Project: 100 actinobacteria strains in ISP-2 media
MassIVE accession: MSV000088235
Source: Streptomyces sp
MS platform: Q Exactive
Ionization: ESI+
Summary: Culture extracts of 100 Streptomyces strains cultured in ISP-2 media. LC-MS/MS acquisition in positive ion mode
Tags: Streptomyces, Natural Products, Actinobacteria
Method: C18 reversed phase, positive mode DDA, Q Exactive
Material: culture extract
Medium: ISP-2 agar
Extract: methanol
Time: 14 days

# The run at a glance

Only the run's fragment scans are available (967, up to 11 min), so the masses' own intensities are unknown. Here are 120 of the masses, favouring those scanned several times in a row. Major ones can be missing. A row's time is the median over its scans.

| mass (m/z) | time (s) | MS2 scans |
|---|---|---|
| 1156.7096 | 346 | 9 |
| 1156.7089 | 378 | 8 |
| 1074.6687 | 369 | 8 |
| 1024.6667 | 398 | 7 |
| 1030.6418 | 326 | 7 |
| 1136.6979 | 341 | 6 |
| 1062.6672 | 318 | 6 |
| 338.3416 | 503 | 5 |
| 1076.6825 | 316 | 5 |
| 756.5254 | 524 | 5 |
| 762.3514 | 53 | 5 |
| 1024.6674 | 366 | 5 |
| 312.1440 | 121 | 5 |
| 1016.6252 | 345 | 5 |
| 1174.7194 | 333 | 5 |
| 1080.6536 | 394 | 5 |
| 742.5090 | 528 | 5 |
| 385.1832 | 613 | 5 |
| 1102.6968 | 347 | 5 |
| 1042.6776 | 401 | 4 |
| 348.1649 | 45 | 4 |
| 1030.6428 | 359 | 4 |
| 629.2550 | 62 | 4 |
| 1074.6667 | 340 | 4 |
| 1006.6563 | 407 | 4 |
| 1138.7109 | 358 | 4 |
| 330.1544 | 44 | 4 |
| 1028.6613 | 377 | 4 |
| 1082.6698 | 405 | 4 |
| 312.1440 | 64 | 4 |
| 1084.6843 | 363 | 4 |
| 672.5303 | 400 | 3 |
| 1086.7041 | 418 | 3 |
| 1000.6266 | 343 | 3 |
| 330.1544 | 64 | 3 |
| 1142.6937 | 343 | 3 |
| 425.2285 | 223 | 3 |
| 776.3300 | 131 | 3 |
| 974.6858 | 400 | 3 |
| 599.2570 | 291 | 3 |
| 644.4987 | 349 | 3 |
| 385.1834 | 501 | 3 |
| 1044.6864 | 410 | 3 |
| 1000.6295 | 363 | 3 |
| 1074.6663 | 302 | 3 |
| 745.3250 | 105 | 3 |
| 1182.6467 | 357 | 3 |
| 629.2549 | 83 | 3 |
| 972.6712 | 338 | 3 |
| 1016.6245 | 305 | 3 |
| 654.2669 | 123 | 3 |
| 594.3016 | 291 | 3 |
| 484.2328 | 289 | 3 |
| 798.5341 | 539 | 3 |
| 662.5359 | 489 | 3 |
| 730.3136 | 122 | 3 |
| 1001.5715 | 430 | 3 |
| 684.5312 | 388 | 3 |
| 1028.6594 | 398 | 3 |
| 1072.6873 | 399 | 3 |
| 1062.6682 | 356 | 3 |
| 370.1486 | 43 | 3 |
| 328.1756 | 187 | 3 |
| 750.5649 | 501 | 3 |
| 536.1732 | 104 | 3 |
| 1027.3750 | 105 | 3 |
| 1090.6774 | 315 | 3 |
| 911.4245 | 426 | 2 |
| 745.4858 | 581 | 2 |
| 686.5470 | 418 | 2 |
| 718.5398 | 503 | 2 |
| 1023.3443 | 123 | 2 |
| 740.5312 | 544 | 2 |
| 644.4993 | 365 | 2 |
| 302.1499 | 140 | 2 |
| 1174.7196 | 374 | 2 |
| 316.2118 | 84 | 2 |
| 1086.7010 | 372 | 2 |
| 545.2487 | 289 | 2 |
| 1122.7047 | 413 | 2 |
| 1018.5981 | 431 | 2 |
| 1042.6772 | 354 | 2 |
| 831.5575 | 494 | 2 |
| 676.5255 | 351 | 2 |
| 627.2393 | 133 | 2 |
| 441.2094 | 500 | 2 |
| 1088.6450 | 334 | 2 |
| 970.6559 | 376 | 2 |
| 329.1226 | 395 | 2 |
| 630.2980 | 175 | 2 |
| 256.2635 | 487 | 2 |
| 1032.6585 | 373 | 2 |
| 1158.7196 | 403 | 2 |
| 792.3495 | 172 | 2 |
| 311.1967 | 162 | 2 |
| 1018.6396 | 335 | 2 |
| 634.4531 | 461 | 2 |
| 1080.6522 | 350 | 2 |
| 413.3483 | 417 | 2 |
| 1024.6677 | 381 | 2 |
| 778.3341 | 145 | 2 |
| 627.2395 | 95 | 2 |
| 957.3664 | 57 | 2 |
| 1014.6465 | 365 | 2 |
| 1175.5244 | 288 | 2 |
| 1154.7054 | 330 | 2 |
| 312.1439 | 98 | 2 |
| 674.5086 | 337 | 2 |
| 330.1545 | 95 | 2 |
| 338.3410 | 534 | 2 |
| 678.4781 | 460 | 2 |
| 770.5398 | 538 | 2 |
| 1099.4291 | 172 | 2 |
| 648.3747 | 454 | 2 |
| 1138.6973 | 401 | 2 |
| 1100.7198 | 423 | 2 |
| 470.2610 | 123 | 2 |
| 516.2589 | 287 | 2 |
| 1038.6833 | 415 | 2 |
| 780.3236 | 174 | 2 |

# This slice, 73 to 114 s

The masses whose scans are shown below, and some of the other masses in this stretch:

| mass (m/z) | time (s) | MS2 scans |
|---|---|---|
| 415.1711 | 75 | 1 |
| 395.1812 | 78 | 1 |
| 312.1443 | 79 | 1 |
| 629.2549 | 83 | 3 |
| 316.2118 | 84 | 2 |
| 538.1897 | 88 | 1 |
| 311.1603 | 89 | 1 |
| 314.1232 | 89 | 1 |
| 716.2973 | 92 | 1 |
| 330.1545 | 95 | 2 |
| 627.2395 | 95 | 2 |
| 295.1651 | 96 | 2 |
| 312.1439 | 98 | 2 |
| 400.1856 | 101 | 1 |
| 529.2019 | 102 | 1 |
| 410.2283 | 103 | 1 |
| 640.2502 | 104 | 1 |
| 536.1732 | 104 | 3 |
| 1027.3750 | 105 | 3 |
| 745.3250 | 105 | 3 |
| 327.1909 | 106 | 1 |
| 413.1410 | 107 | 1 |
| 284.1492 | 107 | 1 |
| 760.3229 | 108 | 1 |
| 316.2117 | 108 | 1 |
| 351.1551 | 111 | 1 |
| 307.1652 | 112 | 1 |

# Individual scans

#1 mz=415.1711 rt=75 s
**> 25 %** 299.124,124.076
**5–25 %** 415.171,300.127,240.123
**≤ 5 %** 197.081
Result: Candidate ion formulas, none certain: C18H27N2O9+ 0.65. Assuming C18H27N2O9+: fragment formulas: 299.124 C13H19N2O6+, 240.123 C12H18NO4+, 124.076 C7H10NO+. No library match.

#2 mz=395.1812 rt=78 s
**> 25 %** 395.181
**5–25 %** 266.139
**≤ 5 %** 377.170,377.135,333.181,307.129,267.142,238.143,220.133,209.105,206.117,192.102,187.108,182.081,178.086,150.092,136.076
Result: Tentative composition C19H27N2O7+. Estimated probability 0.78.
Annotated peaks: 136.076: C8H10NO+; 150.092: C9H12NO+; 178.086: C10H12NO2+; 182.081: C9H12NO3+; 187.108: C8H15N2O3+; 192.102: C11H14NO2+; 206.117: C12H16NO2+; 209.105: C11H15NO3+•; 220.133: C13H18NO2+; 238.143: C13H20NO3+; 266.139: C14H20NO4+; 307.129: C15H19N2O5+ (loss of C4H8O2); 333.181: C18H25N2O4+ (loss of CH2O3); 377.170: C19H25N2O6+ (loss of H2O); 395.181: C19H27N2O7+ precursor
Candidates for C19H26N2O7 [M+H]+, with the chance of each: NC(CCC(=O)NC(CCC(=O)OCCCc1ccccc1)C(=O)O)C(=O)O: 10%; other: 90%

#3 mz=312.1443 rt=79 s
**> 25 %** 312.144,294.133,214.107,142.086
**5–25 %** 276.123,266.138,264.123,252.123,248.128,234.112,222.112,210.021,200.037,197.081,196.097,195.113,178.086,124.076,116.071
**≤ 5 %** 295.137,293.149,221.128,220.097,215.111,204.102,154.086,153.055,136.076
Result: C15H22NO6+; most likely C15H21NO6 as [M+H]+. No structure assigned. Estimated probability 0.86.
Annotated peaks: 116.071: C5H10NO2+; 124.076: C7H10NO+; 136.076: C8H10NO+; 142.086: C7H12NO2+; 153.055: C8H9O3+; 154.086: C8H12NO2+; 178.086: C10H12NO2+; 196.097: C10H14NO3+; 197.081: C10H13O4+; 204.102: C12H14NO2+; 214.107: C10H16NO4+ (loss of C5H6O2); 220.097: C12H14NO3+ (loss of C3H8O3); 222.112: C12H16NO3+ (loss of C3H6O3); 234.112: C13H16NO3+ (loss of C2H6O3); 248.128: C14H18NO3+ (loss of CH2O2 + H2O); 252.123: C13H18NO4+ (loss of C2H4O2); 264.123: C14H18NO4+ (loss of CH4O2); 266.138: C14H20NO4+ (loss of CH2O2); 276.123: C15H18NO4+ (loss of 2 H2O); 294.133: C15H20NO5+ (loss of H2O); 312.144: C15H22NO6+ precursor

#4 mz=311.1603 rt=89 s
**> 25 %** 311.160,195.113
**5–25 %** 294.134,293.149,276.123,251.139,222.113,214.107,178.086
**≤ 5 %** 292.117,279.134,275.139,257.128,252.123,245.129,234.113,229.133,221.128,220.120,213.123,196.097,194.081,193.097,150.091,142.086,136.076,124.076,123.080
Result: C15H23N2O5+; most likely C15H22N2O5 as [M+H]+. No structure assigned. Estimated probability 0.83.
Annotated peaks: 123.080: C8H11O+; 124.076: C7H10NO+; 136.076: C8H10NO+; 142.086: C7H12NO2+; 150.091: C9H12NO+; 178.086: C10H12NO2+; 193.097: C10H13N2O2+; 194.081: C10H12NO3+; 195.113: C10H15N2O2+; 196.097: C10H14NO3+; 213.123: C10H17N2O3+ (loss of C5H6O2); 214.107: C10H16NO4+ (loss of C5H7NO); 221.128: C12H17N2O2+ (loss of C3H6O3); 222.113: C12H16NO3+ (loss of C3H7NO2); 229.133: C14H17N2O+; 234.113: C13H16NO3+ (loss of C2H7NO2); 245.129: C14H17N2O2+; 251.139: C13H19N2O3+ (loss of C2H4O2); 252.123: C13H18NO4+ (loss of C2H5NO); 257.128: C15H17N2O2+ (loss of 3 H2O); 275.139: C15H19N2O3+ (loss of 2 H2O); 276.123: C15H18NO4+ (loss of H2O + NH3); 279.134: C14H19N2O4+ (loss of CH4O); 293.149: C15H21N2O4+ (loss of H2O); 294.134: C15H20NO5+ (loss of NH3); 311.160: C15H23N2O5+ precursor

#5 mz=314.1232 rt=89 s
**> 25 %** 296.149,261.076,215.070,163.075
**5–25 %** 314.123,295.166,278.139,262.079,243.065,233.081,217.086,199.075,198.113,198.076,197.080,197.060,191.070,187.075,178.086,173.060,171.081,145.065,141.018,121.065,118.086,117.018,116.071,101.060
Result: Composition C14H20NO7+; not identified further. Estimated probability 0.99.
Annotated peaks: 101.060: C5H9O2+; 117.018: C4H5O4+; 121.065: C8H9O+; 141.018: C6H5O4+; 145.065: C10H9O+; 163.075: C10H11O2+; 171.081: C12H11O+; 173.060: C11H9O2+; 178.086: C10H12NO2+; 187.075: C12H11O2+; 191.070: C11H11O3+; 197.060: C13H9O2+; 197.080: C10H13O4+; 198.076: C9H12NO4+; 198.113: C10H16NO3+; 199.075: C13H11O2+; 215.070: C13H11O3+; 217.086: C13H13O3+; 233.081: C13H13O4+; 243.065: C14H11O4+; 261.076: C14H13O5+ (loss of 2 H2O + NH3); 314.123: C14H20NO7+ precursor

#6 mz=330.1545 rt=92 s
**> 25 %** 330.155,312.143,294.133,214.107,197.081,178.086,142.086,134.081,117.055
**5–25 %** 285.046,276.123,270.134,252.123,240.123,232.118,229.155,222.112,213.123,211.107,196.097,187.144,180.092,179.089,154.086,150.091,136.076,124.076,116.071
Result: Composition C15H24NO7+; not identified further. Estimated probability 0.99.
Annotated peaks: 116.071: C5H10NO2+; 117.055: C5H9O3+; 124.076: C7H10NO+; 134.081: C5H12NO3+; 136.076: C8H10NO+; 142.086: C7H12NO2+; 150.091: C9H12NO+; 154.086: C8H12NO2+; 178.086: C10H12NO2+; 196.097: C10H14NO3+; 197.081: C10H13O4+; 214.107: C10H16NO4+; 222.112: C12H16NO3+; 232.118: C10H18NO5+ (loss of C5H6O2); 240.123: C12H18NO4+ (loss of C3H6O3); 252.123: C13H18NO4+ (loss of C2H6O3); 270.134: C13H20NO5+ (loss of C2H4O2); 276.123: C15H18NO4+ (loss of 3 H2O); 294.133: C15H20NO5+ (loss of 2 H2O); 312.143: C15H22NO6+ (loss of H2O); 330.155: C15H24NO7+ precursor

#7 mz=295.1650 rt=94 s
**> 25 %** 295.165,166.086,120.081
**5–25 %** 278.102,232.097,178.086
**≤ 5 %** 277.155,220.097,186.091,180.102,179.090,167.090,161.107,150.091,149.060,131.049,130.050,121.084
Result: Composition C15H23N2O4+; not identified further. Estimated probability 0.96. Likely class: Carboxylic acids and derivatives.
Annotated peaks: 120.081: C8H10N+; 130.050: C5H8NO3+; 161.107: C10H13N2+; 166.086: C9H12NO2+; 178.086: C10H12NO2+; 180.102: C10H14NO2+; 186.091: C12H12NO+; 232.097: C13H14NO3+; 277.155: C15H21N2O3+ (loss of H2O); 295.165: C15H23N2O4+ precursor

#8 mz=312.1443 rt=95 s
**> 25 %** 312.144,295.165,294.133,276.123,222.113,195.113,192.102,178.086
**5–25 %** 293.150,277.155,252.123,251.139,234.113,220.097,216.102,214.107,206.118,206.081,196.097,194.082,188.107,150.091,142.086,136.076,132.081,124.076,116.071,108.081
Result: Composition C15H22NO6+; not identified further. Estimated probability 1.00.
Annotated peaks: 108.081: C7H10N+; 116.071: C5H10NO2+; 124.076: C7H10NO+; 132.081: C9H10N+; 136.076: C8H10NO+; 142.086: C7H12NO2+; 150.091: C9H12NO+; 178.086: C10H12NO2+; 188.107: C12H14NO+; 192.102: C11H14NO2+; 194.082: C10H12NO3+; 196.097: C10H14NO3+; 206.081: C11H12NO3+; 206.118: C12H16NO2+; 214.107: C10H16NO4+ (loss of C5H6O2); 216.102: C13H14NO2+; 220.097: C12H14NO3+ (loss of C3H8O3); 222.113: C12H16NO3+ (loss of C3H6O3); 234.113: C13H16NO3+ (loss of C2H6O3); 252.123: C13H18NO4+ (loss of C2H4O2); 276.123: C15H18NO4+ (loss of 2 H2O); 294.133: C15H20NO5+ (loss of H2O); 312.144: C15H22NO6+ precursor

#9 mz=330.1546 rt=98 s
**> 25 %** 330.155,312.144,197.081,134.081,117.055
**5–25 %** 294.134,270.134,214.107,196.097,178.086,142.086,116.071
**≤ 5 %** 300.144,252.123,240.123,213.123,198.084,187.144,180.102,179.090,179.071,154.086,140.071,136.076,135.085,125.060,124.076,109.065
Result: Composition C15H24NO7+; not identified further. Estimated probability 0.99.
Annotated peaks: 116.071: C5H10NO2+; 117.055: C5H9O3+; 134.081: C5H12NO3+; 142.086: C7H12NO2+; 178.086: C10H12NO2+; 196.097: C10H14NO3+; 197.081: C10H13O4+; 214.107: C10H16NO4+; 270.134: C13H20NO5+ (loss of C2H4O2); 294.134: C15H20NO5+ (loss of 2 H2O); 312.144: C15H22NO6+ (loss of H2O); 330.155: C15H24NO7+ precursor

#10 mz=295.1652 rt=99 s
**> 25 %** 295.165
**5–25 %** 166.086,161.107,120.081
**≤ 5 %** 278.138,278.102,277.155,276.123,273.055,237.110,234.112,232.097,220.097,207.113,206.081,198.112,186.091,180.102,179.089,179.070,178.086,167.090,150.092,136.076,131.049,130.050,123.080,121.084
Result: Composition C15H23N2O4+; not identified further. Estimated probability 0.96. Likely class: Carboxylic acids and derivatives.
Annotated peaks: 120.081: C8H10N+; 123.080: C8H11O+; 130.050: C5H8NO3+; 131.049: C9H7O+; 136.076: C8H10NO+; 150.092: C9H12NO+; 161.107: C10H13N2+; 166.086: C9H12NO2+; 178.086: C10H12NO2+; 180.102: C10H14NO2+; 186.091: C12H12NO+; 198.112: C10H16NO3+ (loss of C5H7NO); 220.097: C12H14NO3+ (loss of C3H9NO); 232.097: C13H14NO3+; 234.112: C13H16NO3+ (loss of C2H7NO); 277.155: C15H21N2O3+ (loss of H2O); 278.138: C15H20NO4+ (loss of NH3); 295.165: C15H23N2O4+ precursor

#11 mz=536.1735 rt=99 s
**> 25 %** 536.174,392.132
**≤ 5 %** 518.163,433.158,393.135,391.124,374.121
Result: C23H31NNaO12+; most likely C23H31NO12 as [M+Na]+. No structure assigned. Estimated probability 0.96.
Annotated peaks: 374.121: C17H21NNaO7+; 392.132: C17H23NNaO8+; 518.163: C23H29NNaO11+ (loss of H2O); 536.174: C23H31NNaO12+ precursor
Candidates for C23H31NO12 [M+Na]+, with the chance of each: Methoxyhygromycin A, COC1C(O)C(O)C(NC(=O)C(C)=Cc2ccc(OC3OC(C(C)=O)C(O)C3O)c(O)c2)C(O)C1O: 43%; CC(=O)C1OC(Oc2ccc(CC(C)C(=O)NC3C(O)C(O)C4OCOC4C3O)cc2O)C(O)C1O (in silico): 4%; other: 53%

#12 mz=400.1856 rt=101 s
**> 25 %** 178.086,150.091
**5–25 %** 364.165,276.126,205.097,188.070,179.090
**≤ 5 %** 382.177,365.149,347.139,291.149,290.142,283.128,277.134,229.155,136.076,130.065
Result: C21H26N3O5+; most likely C21H25N3O5 as [M+H]+. No structure assigned. Estimated probability 0.80.
Annotated peaks: 150.091: C9H12NO+; 178.086: C10H12NO2+; 188.070: C11H10NO2+; 205.097: C11H13N2O2+; 364.165: C21H22N3O3+ (loss of 2 H2O); 365.149: C21H21N2O4+ (loss of H2O + NH3)

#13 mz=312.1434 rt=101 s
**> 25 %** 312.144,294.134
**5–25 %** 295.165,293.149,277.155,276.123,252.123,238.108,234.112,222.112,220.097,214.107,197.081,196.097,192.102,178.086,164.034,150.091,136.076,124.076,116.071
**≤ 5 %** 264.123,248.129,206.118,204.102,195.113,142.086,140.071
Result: Composition C15H22NO6+; not identified further. Estimated probability 1.00.
Annotated peaks: 116.071: C5H10NO2+; 124.076: C7H10NO+; 136.076: C8H10NO+; 140.071: C7H10NO2+; 142.086: C7H12NO2+; 150.091: C9H12NO+; 164.034: C8H6NO3+; 178.086: C10H12NO2+; 192.102: C11H14NO2+; 196.097: C10H14NO3+; 197.081: C10H13O4+; 204.102: C12H14NO2+; 206.118: C12H16NO2+; 214.107: C10H16NO4+ (loss of C5H6O2); 220.097: C12H14NO3+ (loss of C3H8O3); 222.112: C12H16NO3+ (loss of C3H6O3); 234.112: C13H16NO3+ (loss of C2H6O3); 238.108: C12H16NO4+ (loss of C3H6O2); 248.129: C14H18NO3+ (loss of CH2O2 + H2O); 252.123: C13H18NO4+ (loss of C2H4O2); 264.123: C14H18NO4+ (loss of CH4O2); 276.123: C15H18NO4+ (loss of 2 H2O); 294.134: C15H20NO5+ (loss of H2O); 312.144: C15H22NO6+ precursor

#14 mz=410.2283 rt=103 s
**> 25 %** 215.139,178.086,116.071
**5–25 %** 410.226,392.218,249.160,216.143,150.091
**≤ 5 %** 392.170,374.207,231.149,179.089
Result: C20H32N3O6+; most likely C20H31N3O6 as [M+H]+. No structure assigned. Estimated probability 0.73.
Annotated peaks: 116.071: C5H10NO2+; 150.091: C9H12NO+; 178.086: C10H12NO2+; 215.139: C10H19N2O3+; 249.160: C14H21N2O2+; 392.218: C20H30N3O5+ (loss of H2O); 410.226: C20H32N3O6+ precursor

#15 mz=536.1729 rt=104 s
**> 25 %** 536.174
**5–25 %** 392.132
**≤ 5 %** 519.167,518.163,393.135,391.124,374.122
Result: C23H31NNaO12+; most likely C23H31NO12 as [M+Na]+. No structure assigned. Estimated probability 0.96. Likely class: Organooxygen compounds.
Annotated peaks: 374.122: C17H21NNaO7+; 392.132: C17H23NNaO8+; 518.163: C23H29NNaO11+ (loss of H2O); 536.174: C23H31NNaO12+ precursor
Candidates for C23H31NO12 [M+Na]+, with the chance of each: Methoxyhygromycin A, COC1C(O)C(O)C(NC(=O)C(C)=Cc2ccc(OC3OC(C(C)=O)C(O)C3O)c(O)c2)C(O)C1O: 43%; CC(=O)C1OC(Oc2ccc(CC(C)C(=O)NC3C(O)C(O)C4OCOC4C3O)cc2O)C(O)C1O (in silico): 4%; other: 53%

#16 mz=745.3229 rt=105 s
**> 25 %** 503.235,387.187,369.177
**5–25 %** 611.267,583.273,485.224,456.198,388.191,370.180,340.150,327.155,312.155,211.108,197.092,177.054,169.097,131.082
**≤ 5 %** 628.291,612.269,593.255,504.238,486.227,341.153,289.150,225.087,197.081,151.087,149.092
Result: Candidate ion formulas, none certain: C30H53N2O19+ 0.55. Assuming C30H53N2O19+: assigned ions: 611.267 C25H43N2O15+, 503.235 C20H39O14+, 485.224 C20H37O13+, 369.177 C15H29O10+, 327.155 C15H23N2O6+, 211.108 C10H15N2O3+, 197.092 C9H13N2O3+, 177.054 C10H9O3+, 169.097 C8H13N2O2+, 131.082 C5H11N2O2+. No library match.

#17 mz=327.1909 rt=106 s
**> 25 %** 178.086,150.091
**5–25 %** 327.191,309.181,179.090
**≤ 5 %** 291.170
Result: Tentative composition C16H27N2O5+. Estimated probability 0.73.
Annotated peaks: 150.091: C9H12NO+; 178.086: C10H12NO2+; 309.181: C16H25N2O4+ (loss of H2O); 327.191: C16H27N2O5+ precursor

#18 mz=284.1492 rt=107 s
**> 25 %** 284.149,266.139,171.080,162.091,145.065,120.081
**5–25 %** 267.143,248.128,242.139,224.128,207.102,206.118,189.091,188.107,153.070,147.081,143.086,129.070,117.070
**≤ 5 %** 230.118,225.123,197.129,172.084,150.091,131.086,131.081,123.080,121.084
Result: C14H22NO5+; most likely C14H21NO5 as [M+H]+. No structure assigned. Estimated probability 0.99.
Annotated peaks: 117.070: C9H9+; 120.081: C8H10N+; 129.070: C10H9+; 143.086: C11H11+; 145.065: C10H9O+; 147.081: C10H11O+; 153.070: C12H9+; 162.091: C10H12NO+; 171.080: C12H11O+; 188.107: C12H14NO+; 189.091: C12H13O2+; 206.118: C12H16NO2+ (loss of C2H6O3); 207.102: C12H15O3+ (loss of C2H7NO2); 224.128: C12H18NO3+ (loss of C2H4O2); 230.118: C14H16NO2+ (loss of 3 H2O); 242.139: C12H20NO4+ (loss of C2H2O); 248.128: C14H18NO3+ (loss of 2 H2O); 266.139: C14H20NO4+ (loss of H2O); 284.149: C14H22NO5+ precursor
Candidates for C14H21NO5 [M+H]+, with the chance of each: CC(=O)NC(Cc1ccccc1)C(O)C(O)C(O)CO (in silico): 21%; other: 79%

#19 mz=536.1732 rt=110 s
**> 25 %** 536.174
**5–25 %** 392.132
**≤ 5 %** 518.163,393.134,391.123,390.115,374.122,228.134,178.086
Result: C23H31NNaO12+; most likely C23H31NO12 as [M+Na]+. No structure assigned. Estimated probability 0.96. Likely class: Organooxygen compounds.
Annotated peaks: 390.115: C17H21NNaO8+; 392.132: C17H23NNaO8+; 518.163: C23H29NNaO11+ (loss of H2O); 536.174: C23H31NNaO12+ precursor
Candidates for C23H31NO12 [M+Na]+, with the chance of each: Methoxyhygromycin A, COC1C(O)C(O)C(NC(=O)C(C)=Cc2ccc(OC3OC(C(C)=O)C(O)C3O)c(O)c2)C(O)C1O: 43%; CC(=O)C1OC(Oc2ccc(CC(C)C(=O)NC3C(O)C(O)C4OCOC4C3O)cc2O)C(O)C1O (in silico): 4%; other: 53%

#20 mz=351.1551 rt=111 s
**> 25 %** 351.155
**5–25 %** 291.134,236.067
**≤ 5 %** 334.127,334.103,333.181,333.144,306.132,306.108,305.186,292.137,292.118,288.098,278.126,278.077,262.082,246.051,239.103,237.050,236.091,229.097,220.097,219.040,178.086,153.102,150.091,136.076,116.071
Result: Tentative composition C17H23N2O6+. This ion alone may not settle the call. Estimated probability 0.52.
Annotated peaks: 116.071: C5H10NO2+; 136.076: C8H10NO+; 150.091: C9H12NO+; 153.102: C8H13N2O+; 178.086: C10H12NO2+; 219.040: C10H7N2O4+; 220.097: C12H14NO3+; 229.097: C13H13N2O2+; 236.091: C12H14NO4+; 237.050: C10H9N2O5+; 278.126: C14H18N2O4+•; 291.134: C15H19N2O4+ (loss of C2H4O2); 292.118: C15H18NO5+ (loss of C2H5NO); 334.127: C17H20NO6+ (loss of NH3); 351.155: C17H23N2O6+ precursor

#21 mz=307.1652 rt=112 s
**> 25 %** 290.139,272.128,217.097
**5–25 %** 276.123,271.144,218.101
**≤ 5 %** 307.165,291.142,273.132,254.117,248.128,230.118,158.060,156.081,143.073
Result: Composition C16H23N2O4+; not identified further. Estimated probability 1.00. Likely class: Indoles and derivatives.
Annotated peaks: 217.097: C12H13N2O2+ (loss of C4H10O2); 230.118: C14H16NO2+ (loss of C2H7NO2); 271.144: C16H19N2O2+ (loss of 2 H2O); 272.128: C16H18NO3+ (loss of H2O + NH3); 276.123: C15H18NO4+ (loss of CH5N); 290.139: C16H20NO4+ (loss of NH3); 307.165: C16H23N2O4+ precursor

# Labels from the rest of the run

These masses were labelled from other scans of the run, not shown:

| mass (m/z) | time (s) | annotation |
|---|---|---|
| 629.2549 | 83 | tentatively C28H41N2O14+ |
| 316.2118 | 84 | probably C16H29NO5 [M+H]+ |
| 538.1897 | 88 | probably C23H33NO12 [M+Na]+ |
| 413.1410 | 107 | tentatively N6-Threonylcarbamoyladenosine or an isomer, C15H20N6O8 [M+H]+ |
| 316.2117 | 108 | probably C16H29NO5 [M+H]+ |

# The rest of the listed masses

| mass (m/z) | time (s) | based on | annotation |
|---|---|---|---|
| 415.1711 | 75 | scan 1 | no label |
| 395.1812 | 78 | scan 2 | tentatively C19H27N2O7+ |
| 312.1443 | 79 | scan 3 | probably C15H21NO6 [M+H]+ |
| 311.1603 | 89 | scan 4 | probably C15H22N2O5 [M+H]+ |
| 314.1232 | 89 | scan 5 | C14H20NO7+ |
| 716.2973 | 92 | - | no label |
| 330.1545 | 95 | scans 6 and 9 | C15H24NO7+ |
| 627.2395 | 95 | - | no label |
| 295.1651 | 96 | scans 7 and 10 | C15H23N2O4+ |
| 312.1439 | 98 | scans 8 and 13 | C15H22NO6+ |
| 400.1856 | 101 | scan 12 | probably C21H25N3O5 [M+H]+ |
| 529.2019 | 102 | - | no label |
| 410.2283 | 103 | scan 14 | probably C20H31N3O6 [M+H]+ |
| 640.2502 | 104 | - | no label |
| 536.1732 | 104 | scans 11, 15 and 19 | probably C23H31NO12 [M+Na]+ |
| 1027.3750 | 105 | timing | probably [2M+H]+ of the molecule that gives 536.1732 (C23H31NO12) |
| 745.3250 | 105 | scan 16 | no label |
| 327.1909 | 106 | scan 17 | tentatively C16H27N2O5+ |
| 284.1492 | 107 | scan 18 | probably C14H21NO5 [M+H]+ |
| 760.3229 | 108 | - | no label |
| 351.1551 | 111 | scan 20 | tentatively C17H23N2O6+ |
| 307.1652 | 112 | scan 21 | C16H23N2O4+ |

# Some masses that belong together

- At 104 s, 2 masses probably come from one molecule, C23H31NO12: 536.1732 [M+Na]+ and 1027.3750 [2M+H]+.